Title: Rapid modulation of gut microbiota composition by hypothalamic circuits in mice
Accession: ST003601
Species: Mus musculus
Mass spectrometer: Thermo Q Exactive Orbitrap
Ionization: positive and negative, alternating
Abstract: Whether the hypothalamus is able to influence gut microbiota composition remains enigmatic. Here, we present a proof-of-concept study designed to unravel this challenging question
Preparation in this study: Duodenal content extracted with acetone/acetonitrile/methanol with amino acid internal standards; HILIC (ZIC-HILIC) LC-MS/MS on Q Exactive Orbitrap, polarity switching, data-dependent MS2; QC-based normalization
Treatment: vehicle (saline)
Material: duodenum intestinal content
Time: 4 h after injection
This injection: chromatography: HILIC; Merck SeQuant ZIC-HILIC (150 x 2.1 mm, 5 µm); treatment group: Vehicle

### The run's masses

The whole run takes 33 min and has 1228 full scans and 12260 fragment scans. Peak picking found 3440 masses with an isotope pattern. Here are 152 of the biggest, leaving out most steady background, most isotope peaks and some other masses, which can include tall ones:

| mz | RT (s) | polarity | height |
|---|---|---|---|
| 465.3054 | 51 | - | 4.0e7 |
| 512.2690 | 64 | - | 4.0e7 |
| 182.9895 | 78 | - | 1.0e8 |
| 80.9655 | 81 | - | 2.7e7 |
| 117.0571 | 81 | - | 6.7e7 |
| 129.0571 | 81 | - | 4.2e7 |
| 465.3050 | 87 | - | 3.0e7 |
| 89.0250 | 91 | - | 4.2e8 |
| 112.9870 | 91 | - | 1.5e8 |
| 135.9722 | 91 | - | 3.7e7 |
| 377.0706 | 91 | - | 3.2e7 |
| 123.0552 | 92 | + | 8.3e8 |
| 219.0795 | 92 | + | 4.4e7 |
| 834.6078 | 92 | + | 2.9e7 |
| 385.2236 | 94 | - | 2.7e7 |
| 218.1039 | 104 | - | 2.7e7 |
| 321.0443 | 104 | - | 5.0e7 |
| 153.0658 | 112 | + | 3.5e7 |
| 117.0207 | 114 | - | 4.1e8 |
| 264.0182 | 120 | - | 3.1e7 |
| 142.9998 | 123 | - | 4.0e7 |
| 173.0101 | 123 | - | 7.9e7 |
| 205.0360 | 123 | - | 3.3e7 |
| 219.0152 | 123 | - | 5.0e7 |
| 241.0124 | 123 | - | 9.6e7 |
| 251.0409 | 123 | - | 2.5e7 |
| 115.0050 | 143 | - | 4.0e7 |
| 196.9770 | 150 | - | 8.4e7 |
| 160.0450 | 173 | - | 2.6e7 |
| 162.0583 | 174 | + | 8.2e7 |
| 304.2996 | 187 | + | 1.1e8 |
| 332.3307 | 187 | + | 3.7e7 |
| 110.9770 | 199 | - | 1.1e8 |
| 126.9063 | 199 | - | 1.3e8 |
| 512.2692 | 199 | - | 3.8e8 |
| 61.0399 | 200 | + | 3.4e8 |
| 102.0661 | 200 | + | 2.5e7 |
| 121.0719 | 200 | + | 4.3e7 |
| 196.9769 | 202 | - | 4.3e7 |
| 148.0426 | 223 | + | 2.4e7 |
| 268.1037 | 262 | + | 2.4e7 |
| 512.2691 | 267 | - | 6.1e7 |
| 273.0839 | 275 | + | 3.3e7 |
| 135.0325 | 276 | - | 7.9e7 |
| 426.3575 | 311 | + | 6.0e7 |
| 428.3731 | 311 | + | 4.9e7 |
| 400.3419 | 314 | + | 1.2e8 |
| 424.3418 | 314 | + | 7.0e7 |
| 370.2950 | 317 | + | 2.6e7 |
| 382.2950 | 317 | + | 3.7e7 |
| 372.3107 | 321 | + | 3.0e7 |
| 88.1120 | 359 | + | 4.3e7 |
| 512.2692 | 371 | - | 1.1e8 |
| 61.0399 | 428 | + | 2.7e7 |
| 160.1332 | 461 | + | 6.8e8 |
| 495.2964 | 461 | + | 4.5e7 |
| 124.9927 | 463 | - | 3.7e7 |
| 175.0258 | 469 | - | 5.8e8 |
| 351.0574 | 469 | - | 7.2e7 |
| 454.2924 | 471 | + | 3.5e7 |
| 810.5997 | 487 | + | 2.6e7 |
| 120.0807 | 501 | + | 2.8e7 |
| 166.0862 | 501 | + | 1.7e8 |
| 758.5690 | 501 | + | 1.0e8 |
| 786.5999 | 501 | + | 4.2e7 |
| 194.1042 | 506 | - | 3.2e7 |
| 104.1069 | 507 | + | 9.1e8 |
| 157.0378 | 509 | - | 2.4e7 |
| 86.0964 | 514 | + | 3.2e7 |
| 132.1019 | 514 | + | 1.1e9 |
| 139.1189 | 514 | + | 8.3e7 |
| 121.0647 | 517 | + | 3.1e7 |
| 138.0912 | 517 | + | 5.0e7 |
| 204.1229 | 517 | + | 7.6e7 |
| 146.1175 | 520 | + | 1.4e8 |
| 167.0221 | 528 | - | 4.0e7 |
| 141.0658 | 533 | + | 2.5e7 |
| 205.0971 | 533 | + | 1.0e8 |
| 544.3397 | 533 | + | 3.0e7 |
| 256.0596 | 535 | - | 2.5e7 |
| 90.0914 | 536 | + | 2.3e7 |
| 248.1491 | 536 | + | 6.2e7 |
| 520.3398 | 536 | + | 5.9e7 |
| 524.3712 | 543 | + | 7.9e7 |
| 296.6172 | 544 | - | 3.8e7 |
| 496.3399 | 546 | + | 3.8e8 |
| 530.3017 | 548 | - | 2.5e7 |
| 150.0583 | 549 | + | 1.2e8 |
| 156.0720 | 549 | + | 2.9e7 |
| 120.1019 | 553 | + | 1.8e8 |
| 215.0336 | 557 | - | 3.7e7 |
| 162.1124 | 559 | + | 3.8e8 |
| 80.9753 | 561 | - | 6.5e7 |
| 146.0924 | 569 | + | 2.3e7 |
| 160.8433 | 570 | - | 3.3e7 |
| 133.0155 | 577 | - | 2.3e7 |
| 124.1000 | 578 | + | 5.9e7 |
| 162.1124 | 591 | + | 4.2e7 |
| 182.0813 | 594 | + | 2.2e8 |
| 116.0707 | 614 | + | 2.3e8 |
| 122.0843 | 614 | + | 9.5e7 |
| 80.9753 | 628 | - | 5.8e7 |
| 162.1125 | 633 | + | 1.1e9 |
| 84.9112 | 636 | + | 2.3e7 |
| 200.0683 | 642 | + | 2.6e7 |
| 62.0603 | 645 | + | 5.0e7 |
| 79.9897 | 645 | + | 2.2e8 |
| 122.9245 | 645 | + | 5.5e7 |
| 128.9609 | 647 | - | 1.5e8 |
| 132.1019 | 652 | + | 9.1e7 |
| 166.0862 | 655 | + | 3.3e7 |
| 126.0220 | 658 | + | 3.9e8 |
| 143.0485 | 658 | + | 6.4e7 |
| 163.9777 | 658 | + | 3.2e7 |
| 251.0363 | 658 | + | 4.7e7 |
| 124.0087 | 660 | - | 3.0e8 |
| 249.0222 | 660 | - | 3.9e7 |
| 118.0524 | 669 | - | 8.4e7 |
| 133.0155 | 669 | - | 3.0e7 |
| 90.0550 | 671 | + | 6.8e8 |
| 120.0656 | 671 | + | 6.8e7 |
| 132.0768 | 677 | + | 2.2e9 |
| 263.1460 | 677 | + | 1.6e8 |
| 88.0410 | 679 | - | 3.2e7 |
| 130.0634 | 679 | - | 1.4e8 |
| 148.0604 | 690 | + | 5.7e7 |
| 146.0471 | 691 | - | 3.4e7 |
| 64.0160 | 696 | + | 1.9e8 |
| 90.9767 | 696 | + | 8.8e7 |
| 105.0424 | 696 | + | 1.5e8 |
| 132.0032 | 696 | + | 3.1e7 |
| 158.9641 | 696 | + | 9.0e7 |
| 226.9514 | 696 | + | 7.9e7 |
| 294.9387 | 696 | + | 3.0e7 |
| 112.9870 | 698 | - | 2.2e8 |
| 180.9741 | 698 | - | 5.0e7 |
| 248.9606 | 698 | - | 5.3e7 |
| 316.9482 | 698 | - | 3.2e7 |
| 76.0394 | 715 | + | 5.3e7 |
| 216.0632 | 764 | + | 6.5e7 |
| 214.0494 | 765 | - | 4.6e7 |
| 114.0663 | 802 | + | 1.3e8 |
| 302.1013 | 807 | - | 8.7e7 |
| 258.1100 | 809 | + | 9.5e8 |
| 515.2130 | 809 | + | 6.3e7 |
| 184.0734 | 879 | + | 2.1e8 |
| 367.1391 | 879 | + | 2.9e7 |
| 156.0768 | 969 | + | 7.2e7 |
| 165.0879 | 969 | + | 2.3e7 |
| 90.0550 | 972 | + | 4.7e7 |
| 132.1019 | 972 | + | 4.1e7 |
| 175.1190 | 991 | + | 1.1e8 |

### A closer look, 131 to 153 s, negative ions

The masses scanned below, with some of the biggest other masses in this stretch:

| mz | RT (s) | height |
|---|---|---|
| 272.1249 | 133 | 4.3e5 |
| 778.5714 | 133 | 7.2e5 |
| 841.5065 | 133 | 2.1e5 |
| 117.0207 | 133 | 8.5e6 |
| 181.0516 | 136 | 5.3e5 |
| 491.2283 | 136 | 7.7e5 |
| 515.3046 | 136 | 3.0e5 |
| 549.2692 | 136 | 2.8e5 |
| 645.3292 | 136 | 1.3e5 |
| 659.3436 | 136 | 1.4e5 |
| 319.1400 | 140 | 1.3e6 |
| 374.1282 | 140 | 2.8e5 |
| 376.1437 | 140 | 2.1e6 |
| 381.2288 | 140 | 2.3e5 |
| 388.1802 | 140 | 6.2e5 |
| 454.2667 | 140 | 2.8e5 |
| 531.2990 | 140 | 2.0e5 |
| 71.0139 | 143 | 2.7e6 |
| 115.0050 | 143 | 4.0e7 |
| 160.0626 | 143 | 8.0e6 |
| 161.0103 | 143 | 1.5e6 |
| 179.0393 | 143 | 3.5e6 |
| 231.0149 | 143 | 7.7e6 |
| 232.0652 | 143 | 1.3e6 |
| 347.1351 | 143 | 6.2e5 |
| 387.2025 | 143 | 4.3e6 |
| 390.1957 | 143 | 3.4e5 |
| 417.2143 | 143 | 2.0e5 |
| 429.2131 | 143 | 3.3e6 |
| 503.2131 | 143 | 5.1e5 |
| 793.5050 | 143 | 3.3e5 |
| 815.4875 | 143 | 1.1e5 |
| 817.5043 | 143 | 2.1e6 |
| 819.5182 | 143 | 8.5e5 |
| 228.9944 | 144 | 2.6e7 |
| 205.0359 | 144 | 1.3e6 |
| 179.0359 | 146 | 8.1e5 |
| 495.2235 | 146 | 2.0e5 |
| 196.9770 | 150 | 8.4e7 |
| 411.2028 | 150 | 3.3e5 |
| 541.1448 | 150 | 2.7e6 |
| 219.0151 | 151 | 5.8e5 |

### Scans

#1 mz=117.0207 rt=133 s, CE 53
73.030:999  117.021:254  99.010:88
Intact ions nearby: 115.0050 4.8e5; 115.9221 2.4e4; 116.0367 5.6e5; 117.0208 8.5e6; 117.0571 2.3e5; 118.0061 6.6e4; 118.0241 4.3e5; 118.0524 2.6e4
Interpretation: Ion formula probably C5HN4-. Another ion of the same compound would help confirm this.

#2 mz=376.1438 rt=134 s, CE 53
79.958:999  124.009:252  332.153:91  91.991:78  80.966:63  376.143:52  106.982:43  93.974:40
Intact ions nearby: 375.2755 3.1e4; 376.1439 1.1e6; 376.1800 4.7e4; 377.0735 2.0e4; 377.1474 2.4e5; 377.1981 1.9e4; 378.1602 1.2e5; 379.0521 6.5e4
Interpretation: Tentative formulas, best first: C16H26NO7S- 0.19.

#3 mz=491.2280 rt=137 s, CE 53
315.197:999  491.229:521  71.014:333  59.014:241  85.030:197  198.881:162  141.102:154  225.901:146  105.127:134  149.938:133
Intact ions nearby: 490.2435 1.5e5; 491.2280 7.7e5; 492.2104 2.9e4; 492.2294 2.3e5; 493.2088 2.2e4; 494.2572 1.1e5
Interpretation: Ion formula probably C26H35O9-.
Assigned peaks:
491.229 = C26H35O9- (precursor)
315.197 = C20H27O3- loss of C6H8O6
85.030 = C4H5O2-
71.014 = C3H3O2-
59.014 = C2H3O2-

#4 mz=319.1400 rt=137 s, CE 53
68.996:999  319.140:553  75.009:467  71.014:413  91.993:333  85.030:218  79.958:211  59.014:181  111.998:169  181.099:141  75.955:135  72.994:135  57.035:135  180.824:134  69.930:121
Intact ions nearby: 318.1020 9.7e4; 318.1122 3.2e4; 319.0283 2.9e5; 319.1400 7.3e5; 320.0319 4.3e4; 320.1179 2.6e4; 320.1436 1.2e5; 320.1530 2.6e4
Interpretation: By mass alone: 75.009 C2H3O3-, 72.994 C2HO3-, 71.014 C3H3O2-, 59.014 C2H3O2-, 57.035 C3H5O-.

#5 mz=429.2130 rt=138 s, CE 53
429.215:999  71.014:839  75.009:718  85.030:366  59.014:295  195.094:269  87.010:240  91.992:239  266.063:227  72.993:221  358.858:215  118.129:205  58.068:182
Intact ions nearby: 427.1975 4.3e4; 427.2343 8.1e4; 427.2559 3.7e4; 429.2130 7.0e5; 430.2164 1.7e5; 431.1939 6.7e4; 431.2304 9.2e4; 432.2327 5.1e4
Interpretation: C21H33O9-; most likely C21H34O9 as [M-H]-. No structure assigned.
Assigned peaks:
429.215 = C21H33O9- (precursor)
87.010 = C3H3O3-
85.030 = C4H5O2-
75.009 = C2H3O3-
72.993 = C2HO3-
71.014 = C3H3O2-
59.014 = C2H3O2-

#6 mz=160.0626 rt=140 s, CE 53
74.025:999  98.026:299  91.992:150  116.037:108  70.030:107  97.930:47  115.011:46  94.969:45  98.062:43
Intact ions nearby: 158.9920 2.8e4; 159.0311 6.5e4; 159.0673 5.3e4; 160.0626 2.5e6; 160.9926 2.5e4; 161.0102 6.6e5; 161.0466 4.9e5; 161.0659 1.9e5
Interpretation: By mass alone: 74.025 C2H4NO2-, 70.030 C3H4NO-. Possible markers: 74.025 (glycinate).

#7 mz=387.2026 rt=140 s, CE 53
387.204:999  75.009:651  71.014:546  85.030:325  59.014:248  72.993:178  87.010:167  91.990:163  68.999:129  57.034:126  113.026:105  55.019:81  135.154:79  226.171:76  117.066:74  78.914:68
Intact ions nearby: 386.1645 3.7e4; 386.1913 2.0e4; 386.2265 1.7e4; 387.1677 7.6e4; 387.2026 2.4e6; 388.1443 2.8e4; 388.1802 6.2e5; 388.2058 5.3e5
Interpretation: C19H31O8-; most likely C19H32O8 as [M-H]-. No structure assigned.
Assigned peaks:
387.204 = C19H31O8- (precursor)
87.010 = C3H3O3-
85.030 = C4H5O2-
75.009 = C2H3O3-
72.993 = C2HO3-
71.014 = C3H3O2-
68.999 = C3HO2-
59.014 = C2H3O2-
57.034 = C3H5O-
55.019 = C3H3O-

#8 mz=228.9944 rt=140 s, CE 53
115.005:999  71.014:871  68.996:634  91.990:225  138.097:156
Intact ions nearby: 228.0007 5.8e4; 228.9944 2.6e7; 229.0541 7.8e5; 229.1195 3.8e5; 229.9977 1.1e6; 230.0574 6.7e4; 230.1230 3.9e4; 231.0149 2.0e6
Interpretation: The ion is C4H3F6O4-. Likely class: Organooxygen compounds. This scan alone may not settle the call.
Assigned peaks:
71.014 = C3H3O2-
68.996 = CF3- loss of C3H3F3O4

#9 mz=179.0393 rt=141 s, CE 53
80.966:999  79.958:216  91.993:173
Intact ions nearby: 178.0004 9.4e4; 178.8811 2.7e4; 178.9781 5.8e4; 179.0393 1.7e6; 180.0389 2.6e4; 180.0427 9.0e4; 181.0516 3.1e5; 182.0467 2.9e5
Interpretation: Likely inorganic or metal-containing ion.

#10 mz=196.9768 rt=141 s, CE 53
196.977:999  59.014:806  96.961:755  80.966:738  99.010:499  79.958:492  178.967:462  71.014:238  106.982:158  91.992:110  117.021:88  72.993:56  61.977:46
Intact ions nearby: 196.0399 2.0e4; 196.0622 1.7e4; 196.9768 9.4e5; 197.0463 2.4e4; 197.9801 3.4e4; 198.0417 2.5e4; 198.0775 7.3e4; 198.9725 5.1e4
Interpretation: Neutral losses: H2O to 178.967, SO3 to 117.021. By mass alone: 72.993 C2HO3-, 71.014 C3H3O2-, 59.014 C2H3O2-.

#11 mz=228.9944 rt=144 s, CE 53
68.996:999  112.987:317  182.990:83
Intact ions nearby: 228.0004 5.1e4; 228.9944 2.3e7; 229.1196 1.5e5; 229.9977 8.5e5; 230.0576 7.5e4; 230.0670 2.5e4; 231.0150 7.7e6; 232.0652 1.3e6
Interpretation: Ion formula probably C4H3F6O4-.
Assigned peaks:
182.990 = C3HF6O2- loss of CH2O2
68.996 = CF3- loss of C3H3F3O4

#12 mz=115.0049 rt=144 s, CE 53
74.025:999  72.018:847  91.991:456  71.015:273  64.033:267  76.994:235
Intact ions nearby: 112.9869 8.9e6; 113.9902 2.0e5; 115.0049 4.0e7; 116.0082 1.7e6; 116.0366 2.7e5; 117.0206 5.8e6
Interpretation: Neutral losses: CO2 to 71.015.

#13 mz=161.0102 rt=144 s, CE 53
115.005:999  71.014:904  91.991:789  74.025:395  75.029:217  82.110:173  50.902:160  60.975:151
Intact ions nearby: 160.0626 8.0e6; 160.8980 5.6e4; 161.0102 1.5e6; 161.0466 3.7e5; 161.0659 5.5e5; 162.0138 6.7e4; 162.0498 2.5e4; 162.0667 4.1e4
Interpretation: Neutral losses: CH2O2 to 115.005. By mass alone: 71.014 C3H3O2-.

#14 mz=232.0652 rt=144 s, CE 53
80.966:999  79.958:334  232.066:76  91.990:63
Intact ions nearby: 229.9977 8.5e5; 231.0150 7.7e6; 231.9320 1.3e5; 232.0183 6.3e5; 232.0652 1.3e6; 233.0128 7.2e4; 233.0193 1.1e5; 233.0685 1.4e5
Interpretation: Tentative formulas, best first: C9H14NO4S- 0.75. If right, neutral C9H15NO4S, [M-H]-.

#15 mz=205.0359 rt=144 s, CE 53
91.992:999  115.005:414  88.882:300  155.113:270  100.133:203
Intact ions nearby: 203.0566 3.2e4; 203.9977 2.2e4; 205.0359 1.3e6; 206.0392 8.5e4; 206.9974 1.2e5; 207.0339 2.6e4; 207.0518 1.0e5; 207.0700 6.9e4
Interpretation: Ion formula probably C7H9O7-. This scan alone may not settle the call. Much of the strong signal is not assigned to this ion.

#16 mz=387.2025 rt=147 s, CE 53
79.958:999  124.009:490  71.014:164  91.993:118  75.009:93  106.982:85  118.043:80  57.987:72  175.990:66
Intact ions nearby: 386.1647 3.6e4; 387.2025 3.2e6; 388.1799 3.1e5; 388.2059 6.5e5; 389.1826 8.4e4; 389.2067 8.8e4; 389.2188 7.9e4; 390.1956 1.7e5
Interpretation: The ion is C19H31O8-. This scan alone may not settle the call. Much of the strong signal is not assigned to this ion.

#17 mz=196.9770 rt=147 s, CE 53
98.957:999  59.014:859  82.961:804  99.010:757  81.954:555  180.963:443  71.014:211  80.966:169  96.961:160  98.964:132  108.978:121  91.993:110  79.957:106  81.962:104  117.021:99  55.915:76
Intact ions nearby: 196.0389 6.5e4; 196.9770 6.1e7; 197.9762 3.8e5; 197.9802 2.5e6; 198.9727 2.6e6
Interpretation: By mass alone: 71.014 C3H3O2-, 59.014 C2H3O2-.

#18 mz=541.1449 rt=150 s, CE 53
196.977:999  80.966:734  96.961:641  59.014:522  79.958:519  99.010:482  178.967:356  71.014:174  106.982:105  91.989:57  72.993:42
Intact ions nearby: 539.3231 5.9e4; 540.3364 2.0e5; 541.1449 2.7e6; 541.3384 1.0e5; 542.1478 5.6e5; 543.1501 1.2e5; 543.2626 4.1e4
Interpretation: By mass alone: 71.014 C3H3O2-, 59.014 C2H3O2-.

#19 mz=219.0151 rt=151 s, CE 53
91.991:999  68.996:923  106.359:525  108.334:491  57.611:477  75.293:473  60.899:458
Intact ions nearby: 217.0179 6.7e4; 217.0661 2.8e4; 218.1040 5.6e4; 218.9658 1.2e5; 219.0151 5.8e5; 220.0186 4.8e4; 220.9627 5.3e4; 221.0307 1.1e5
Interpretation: Ion formula probably C8H9O5S-. What was isolated is the M+2 isotope of that ion.

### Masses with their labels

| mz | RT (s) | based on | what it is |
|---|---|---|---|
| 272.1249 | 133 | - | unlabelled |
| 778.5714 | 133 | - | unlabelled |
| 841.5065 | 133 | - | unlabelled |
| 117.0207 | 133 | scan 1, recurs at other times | tentatively C5HN4- (perhaps background, or a peak's tail) |
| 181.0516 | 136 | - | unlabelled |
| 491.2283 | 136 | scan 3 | tentatively C26H35O9- |
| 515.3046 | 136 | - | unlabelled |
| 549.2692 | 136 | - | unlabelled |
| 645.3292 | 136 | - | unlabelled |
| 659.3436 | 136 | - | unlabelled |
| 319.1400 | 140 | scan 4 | unlabelled |
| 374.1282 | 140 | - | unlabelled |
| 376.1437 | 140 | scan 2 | unlabelled |
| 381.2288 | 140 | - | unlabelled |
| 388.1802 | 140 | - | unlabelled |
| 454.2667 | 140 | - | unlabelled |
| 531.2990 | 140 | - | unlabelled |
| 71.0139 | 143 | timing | probably an in-source fragment of the molecule that gives 387.2025 (C19H32O8) |
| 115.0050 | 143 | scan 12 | unlabelled |
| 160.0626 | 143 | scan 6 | unlabelled |
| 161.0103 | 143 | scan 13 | unlabelled |
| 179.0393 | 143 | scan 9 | probably an inorganic or metal-containing ion |
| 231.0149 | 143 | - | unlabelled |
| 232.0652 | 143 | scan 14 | unlabelled |
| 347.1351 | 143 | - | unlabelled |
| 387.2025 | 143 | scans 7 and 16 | probably C19H32O8 [M-H]- |
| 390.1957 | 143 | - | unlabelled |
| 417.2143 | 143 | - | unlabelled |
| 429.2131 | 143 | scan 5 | probably C21H34O9 [M-H]- |
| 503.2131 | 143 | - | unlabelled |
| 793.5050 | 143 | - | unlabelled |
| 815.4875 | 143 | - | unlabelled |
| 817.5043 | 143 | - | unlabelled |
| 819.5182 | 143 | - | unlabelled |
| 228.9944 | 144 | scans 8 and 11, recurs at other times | probably C4H3F6O4- (perhaps background, or a peak's tail) |
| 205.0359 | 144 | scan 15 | tentatively C7H9O7- (the spectrum may be mixed) |
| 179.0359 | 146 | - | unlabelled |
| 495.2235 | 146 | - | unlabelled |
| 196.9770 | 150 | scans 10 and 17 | unlabelled |
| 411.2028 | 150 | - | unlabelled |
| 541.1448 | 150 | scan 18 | unlabelled |
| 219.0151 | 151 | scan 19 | perhaps an isotope peak of C8H9O5S- |

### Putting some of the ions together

- At 143 s, 2 masses probably come from one molecule, C19H32O8: 387.2025 [M-H]- and 71.0139 fragment.